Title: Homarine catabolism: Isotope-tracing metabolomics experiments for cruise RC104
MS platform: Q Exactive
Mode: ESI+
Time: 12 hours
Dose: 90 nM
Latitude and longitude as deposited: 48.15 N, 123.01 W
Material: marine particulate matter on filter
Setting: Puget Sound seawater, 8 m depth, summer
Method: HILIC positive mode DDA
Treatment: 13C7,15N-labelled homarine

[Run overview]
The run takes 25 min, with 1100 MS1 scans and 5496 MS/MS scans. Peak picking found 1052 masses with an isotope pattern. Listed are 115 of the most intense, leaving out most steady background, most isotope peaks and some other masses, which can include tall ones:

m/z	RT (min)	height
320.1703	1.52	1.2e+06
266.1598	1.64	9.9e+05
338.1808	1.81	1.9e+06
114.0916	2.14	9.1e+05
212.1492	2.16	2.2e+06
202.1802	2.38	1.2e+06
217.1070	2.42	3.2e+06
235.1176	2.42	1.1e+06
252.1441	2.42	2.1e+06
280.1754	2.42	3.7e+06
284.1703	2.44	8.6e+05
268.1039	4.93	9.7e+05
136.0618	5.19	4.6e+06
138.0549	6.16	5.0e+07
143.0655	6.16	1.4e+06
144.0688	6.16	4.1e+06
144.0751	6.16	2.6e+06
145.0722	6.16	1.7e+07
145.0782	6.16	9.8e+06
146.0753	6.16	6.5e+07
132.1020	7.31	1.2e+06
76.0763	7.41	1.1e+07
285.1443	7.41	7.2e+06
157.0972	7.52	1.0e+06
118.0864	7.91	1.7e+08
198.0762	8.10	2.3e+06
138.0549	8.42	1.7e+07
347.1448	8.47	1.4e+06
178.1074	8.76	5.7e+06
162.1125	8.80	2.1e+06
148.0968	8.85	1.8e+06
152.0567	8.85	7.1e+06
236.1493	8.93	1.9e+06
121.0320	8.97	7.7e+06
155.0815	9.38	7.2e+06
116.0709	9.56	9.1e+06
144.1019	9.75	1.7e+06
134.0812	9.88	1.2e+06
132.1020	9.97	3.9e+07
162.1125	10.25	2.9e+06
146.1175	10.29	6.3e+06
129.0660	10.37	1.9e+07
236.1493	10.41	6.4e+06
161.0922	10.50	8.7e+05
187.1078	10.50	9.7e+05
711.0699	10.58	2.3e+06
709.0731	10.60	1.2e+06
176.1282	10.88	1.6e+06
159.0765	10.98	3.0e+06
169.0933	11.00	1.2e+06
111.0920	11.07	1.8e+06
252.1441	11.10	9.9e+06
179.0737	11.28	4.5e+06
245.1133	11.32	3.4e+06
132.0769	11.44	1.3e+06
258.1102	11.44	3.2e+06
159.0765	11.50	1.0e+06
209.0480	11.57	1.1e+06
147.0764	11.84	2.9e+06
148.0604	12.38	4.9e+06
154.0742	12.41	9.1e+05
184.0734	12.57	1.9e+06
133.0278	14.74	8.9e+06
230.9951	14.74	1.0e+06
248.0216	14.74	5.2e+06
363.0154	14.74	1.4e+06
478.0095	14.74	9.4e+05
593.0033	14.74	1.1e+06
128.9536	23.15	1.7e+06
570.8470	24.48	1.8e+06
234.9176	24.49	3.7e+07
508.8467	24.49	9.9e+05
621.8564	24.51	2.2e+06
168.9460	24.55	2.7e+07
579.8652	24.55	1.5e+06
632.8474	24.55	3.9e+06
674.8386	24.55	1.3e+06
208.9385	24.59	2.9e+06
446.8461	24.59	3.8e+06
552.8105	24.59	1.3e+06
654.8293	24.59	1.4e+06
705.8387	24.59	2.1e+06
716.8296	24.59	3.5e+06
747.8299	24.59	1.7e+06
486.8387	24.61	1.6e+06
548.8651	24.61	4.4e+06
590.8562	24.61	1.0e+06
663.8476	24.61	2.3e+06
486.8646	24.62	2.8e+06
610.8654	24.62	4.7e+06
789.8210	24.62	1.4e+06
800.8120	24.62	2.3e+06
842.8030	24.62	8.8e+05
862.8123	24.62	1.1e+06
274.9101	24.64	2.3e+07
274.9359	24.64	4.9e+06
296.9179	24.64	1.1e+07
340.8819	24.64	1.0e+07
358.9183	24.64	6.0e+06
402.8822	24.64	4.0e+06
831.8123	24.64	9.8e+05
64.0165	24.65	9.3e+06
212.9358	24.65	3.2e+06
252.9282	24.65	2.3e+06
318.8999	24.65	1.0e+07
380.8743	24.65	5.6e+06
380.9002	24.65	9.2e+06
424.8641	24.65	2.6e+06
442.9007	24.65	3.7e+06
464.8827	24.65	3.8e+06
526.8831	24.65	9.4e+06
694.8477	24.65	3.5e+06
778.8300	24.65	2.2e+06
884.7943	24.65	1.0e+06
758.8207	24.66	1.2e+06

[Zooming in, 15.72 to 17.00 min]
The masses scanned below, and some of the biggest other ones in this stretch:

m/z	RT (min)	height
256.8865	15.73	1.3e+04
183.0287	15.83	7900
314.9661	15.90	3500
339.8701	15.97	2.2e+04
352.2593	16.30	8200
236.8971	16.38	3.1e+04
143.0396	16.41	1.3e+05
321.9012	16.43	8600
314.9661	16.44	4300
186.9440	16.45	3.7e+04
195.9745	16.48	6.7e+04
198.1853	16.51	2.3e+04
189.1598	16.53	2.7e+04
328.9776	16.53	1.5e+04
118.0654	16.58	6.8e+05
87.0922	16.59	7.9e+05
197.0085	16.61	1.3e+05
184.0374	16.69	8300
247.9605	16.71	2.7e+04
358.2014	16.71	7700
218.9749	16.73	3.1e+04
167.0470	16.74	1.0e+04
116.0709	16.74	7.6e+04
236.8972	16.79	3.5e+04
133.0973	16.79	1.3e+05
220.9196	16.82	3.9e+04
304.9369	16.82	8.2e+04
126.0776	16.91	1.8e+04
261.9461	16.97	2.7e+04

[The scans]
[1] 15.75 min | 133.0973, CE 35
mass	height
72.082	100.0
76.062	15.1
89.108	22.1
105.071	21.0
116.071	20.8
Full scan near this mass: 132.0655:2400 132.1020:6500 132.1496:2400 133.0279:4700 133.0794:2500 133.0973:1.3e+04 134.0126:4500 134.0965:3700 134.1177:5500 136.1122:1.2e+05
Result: The ion is C5H13N2O2+.
Peak formulas, by exact mass:
- 72.082: C4H10N+ (loss of CH3NO2)
- 89.108: C4H13N2+ (loss of CO2)
- 116.071: C5H10NO2+ (loss of NH3)
Chance of each structure for C5H12N2O2 [M+H]+:
- 4-aminobutylcarbamic acid, NCCCCNC(=O)O (11%)
- something else (89%)

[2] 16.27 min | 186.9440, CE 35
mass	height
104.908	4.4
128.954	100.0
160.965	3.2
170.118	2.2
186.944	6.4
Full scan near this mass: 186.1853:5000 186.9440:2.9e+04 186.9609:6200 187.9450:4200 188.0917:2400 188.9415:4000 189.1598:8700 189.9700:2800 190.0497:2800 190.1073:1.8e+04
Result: Reads as inorganic or metal-containing ion.

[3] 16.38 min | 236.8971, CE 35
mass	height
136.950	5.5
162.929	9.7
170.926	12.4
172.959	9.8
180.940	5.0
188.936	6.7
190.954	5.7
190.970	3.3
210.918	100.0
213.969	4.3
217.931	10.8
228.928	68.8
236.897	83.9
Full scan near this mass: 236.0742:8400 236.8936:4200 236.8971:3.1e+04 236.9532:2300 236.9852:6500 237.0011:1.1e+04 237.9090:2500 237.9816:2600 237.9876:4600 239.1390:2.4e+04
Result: Reads as inorganic or metal-containing ion.

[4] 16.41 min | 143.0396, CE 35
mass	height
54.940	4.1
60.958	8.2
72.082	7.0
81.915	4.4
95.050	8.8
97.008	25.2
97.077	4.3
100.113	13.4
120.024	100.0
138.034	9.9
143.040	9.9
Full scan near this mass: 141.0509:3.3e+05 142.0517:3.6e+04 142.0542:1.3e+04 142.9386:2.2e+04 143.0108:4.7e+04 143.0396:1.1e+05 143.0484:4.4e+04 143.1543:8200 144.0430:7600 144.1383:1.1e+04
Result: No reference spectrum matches. No confident formula. Low-mass fragments fit 95.050 C6H7O+. The spectrum may be mixed.

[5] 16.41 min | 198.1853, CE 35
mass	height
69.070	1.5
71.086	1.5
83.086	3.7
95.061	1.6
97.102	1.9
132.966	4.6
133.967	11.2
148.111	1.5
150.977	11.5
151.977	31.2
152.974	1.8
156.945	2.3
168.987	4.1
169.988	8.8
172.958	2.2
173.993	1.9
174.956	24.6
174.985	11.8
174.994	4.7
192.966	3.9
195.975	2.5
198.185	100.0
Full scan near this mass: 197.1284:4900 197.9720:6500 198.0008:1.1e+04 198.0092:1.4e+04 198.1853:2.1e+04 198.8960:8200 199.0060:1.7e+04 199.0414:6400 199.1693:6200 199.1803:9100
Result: Reads as inorganic or metal-containing ion. The spectrum may be mixed.

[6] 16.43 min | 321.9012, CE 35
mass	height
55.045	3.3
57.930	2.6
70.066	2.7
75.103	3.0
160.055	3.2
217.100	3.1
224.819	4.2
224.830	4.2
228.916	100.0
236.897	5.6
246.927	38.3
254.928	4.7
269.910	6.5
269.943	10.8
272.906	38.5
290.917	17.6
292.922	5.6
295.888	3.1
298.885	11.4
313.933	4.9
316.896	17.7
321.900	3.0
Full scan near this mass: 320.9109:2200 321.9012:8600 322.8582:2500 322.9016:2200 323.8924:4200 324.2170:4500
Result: Reads as inorganic or metal-containing ion.

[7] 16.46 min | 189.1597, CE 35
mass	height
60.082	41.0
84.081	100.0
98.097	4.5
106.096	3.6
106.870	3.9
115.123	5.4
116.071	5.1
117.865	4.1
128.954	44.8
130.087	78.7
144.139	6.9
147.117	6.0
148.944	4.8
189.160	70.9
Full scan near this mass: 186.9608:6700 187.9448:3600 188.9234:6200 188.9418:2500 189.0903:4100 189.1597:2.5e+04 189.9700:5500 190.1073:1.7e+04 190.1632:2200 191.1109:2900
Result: The ion is C9H21N2O2+. Class: Carboxylic acids and derivatives.
Peak formulas, by exact mass:
- 60.082: C3H10N+
- 84.081: C5H10N+
- 98.097: C6H12N+ (loss of C3H9NO2)
- 115.123: C6H15N2+ (loss of C3H6O2)
- 116.071: C5H10NO2+ (loss of C4H11N)
- 130.087: C6H12NO2+ (loss of C3H9N)
- 144.139: C8H18NO+ (loss of CH3NO)
- 189.160: C9H21N2O2+ precursor

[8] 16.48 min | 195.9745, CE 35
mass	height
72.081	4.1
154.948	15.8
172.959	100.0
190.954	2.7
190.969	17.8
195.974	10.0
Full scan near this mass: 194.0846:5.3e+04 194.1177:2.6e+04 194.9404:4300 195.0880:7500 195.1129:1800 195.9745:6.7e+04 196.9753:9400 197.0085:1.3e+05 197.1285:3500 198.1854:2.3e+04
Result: Reads as inorganic or metal-containing ion.

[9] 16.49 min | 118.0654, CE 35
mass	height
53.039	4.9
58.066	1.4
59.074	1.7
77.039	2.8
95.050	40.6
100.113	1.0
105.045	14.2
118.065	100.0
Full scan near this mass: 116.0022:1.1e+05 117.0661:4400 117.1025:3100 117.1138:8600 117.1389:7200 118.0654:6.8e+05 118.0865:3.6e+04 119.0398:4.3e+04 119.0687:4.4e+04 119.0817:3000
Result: Best ion formula, uncertain: C8H8N+.

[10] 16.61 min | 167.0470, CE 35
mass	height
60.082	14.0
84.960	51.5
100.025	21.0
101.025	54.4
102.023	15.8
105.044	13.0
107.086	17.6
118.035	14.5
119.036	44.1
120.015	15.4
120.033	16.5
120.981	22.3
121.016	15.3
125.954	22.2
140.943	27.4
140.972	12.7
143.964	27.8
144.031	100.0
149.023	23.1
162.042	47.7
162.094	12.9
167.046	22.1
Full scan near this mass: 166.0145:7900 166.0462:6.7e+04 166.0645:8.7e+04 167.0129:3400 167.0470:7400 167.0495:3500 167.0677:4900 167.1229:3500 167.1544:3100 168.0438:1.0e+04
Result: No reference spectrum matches. No confident formula. The spectrum may be mixed.

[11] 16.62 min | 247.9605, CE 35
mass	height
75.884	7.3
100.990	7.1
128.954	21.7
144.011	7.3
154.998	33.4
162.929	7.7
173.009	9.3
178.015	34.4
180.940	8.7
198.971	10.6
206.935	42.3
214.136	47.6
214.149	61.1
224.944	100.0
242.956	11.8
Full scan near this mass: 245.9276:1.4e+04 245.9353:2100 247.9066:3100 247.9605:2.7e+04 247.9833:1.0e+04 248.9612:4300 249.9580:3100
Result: Reads as inorganic or metal-containing ion.

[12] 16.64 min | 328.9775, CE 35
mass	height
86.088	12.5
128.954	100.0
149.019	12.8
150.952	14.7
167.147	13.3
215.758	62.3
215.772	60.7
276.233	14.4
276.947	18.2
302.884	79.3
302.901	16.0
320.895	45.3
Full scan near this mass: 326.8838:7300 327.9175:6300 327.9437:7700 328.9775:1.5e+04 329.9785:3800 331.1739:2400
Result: Reads as inorganic or metal-containing ion.

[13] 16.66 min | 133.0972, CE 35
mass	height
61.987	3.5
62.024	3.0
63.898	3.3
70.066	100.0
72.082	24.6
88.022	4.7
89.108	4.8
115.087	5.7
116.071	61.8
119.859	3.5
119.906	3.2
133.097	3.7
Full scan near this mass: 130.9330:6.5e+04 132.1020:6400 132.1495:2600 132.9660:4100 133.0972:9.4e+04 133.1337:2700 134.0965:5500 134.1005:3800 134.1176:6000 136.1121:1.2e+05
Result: [M+H]+ of C5H12N2O2, probably Ornithine, NCCCC(N)C(=O)O. Class: Carboxylic acids and derivatives.
Peak formulas, by exact mass:
- 70.066: C4H8N+ (loss of CH5NO2)
- 72.082: C4H10N+ (loss of CH3NO2)
- 89.108: C4H13N2+ (loss of CO2)
- 115.087: C5H11N2O+ (loss of H2O)
- 116.071: C5H10NO2+ (loss of NH3)
- 133.097: C5H13N2O2+ precursor
Chance of each structure for C5H12N2O2 [M+H]+:
- Ornithine, NCCCC(N)C(=O)O (81%)
- something else (19%)

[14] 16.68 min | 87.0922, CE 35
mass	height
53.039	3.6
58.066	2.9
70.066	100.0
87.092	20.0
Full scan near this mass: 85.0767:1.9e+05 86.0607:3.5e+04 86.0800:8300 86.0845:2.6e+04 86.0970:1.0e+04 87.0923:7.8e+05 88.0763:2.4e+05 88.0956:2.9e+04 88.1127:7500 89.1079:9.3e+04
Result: Likely formula C4H10N2 ([M+H]+, ion C4H11N2+).
Peak formulas, by exact mass:
- 70.066: C4H8N+ (loss of NH3)
- 87.092: C4H11N2+ precursor

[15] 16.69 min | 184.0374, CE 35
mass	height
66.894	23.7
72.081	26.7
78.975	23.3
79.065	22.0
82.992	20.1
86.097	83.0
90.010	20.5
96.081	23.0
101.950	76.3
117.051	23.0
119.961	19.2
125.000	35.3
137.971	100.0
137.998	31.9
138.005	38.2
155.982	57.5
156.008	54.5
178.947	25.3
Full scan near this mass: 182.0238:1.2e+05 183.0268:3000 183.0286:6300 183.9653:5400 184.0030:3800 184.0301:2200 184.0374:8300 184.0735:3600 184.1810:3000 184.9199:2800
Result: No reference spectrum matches. No confident formula. Losses from the precursor: C2H4 to 156.008. Low-mass fragments fit 72.081 C4H10N+. The spectrum may be mixed.

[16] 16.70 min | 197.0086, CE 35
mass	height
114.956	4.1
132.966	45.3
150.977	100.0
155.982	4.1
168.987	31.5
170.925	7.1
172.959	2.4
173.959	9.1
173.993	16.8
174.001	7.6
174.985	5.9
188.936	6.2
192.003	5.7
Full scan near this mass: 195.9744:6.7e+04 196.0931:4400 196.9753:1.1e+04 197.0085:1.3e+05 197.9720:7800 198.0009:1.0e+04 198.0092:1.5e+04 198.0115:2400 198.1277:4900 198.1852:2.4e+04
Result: Reads as inorganic or metal-containing ion.

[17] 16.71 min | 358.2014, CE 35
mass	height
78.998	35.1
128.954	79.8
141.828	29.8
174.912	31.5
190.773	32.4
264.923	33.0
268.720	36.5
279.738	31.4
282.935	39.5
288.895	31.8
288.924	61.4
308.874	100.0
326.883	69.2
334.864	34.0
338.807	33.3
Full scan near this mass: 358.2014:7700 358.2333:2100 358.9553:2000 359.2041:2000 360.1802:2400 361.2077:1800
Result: Best ion formula, uncertain: C21H28NO4+. Much of the strong signal is not assigned to this ion.

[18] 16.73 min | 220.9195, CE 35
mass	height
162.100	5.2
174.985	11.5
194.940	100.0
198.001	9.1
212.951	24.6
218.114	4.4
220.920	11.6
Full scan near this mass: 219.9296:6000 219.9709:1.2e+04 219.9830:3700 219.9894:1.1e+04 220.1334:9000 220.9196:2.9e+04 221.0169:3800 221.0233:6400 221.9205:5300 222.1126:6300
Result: Reads as inorganic or metal-containing ion.

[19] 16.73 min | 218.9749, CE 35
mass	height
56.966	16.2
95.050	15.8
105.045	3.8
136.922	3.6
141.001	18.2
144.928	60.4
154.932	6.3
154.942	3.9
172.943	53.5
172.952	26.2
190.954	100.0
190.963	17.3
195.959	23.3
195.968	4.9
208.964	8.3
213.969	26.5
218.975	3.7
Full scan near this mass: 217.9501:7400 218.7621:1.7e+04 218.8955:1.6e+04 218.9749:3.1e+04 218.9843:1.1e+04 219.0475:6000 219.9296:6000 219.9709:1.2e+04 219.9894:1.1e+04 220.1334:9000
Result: Reads as inorganic or metal-containing ion. The spectrum may be mixed.

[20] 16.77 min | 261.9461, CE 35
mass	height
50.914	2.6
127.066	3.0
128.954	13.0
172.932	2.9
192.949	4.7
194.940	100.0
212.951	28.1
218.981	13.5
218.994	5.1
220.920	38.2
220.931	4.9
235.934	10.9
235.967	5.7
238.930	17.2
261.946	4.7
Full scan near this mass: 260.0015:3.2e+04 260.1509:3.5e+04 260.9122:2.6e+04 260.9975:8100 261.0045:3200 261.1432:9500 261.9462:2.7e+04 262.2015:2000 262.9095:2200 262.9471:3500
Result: Reads as inorganic or metal-containing ion.

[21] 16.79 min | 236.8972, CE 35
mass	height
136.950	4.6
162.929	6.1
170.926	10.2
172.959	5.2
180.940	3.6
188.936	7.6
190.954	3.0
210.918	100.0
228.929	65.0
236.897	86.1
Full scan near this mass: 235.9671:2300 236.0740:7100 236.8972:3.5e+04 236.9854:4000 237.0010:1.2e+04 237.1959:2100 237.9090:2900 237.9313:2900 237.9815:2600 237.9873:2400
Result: Reads as inorganic or metal-containing ion.

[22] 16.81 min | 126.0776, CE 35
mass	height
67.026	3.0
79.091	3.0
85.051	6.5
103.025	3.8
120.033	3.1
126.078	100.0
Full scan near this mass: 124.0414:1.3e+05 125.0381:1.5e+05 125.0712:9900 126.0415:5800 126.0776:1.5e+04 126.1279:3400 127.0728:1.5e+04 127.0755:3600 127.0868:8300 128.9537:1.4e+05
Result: Best ion formula, uncertain: C4H8N5+.

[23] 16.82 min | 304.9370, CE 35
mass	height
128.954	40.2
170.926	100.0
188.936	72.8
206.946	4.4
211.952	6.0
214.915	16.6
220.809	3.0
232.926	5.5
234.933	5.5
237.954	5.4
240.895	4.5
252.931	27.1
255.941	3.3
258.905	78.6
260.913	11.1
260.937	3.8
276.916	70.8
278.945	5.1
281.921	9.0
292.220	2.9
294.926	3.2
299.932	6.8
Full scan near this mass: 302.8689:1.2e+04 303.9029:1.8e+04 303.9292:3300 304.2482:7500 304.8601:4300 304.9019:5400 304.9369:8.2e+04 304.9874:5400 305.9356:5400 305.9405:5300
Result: Reads as inorganic or metal-containing ion.

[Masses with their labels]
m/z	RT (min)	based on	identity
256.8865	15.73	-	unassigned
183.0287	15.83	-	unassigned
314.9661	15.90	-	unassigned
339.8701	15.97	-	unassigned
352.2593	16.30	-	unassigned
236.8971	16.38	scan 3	probably an inorganic or metal-containing ion
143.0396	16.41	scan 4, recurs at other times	unassigned (perhaps background, or a peak's tail)
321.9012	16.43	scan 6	probably an inorganic or metal-containing ion
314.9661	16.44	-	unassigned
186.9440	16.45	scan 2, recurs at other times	probably an inorganic or metal-containing ion (perhaps background, or a peak's tail)
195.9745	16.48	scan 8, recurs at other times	probably an inorganic or metal-containing ion (perhaps background, or a peak's tail)
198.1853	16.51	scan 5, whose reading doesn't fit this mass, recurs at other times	unassigned (perhaps background, or a peak's tail)
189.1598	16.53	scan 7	C9H21N2O2+
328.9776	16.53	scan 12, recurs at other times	probably an inorganic or metal-containing ion (perhaps background, or a peak's tail)
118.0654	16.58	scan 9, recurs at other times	tentatively C8H8N+ (perhaps background, or a peak's tail)
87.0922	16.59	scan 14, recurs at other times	probably C4H10N2 [M+H]+ (perhaps background, or a peak's tail)
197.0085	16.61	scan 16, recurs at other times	probably an inorganic or metal-containing ion (perhaps background, or a peak's tail)
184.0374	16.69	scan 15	unassigned
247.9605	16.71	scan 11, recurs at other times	probably an inorganic or metal-containing ion (perhaps background, or a peak's tail)
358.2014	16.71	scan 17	tentatively C21H28NO4+ (the spectrum may be mixed)
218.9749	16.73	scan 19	probably an inorganic or metal-containing ion
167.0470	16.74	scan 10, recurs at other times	unassigned (perhaps background, or a peak's tail)
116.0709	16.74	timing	probably [M+H-NH3]+ of the molecule that gives 133.0973 (likely Ornithine)
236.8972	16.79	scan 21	probably an inorganic or metal-containing ion
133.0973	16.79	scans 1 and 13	likely Ornithine, C5H12N2O2 [M+H]+
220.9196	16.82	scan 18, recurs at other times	probably an inorganic or metal-containing ion (perhaps background, or a peak's tail)
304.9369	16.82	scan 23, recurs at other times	probably an inorganic or metal-containing ion (perhaps background, or a peak's tail)
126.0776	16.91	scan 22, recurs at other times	tentatively C4H8N5+ (perhaps background, or a peak's tail)
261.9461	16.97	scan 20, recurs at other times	probably an inorganic or metal-containing ion (perhaps background, or a peak's tail)

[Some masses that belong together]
- At 16.79 min, 2 masses probably come from one molecule, likely Ornithine (C5H12N2O2): 133.0973 [M+H]+ and 116.0709 [M+H-NH3]+.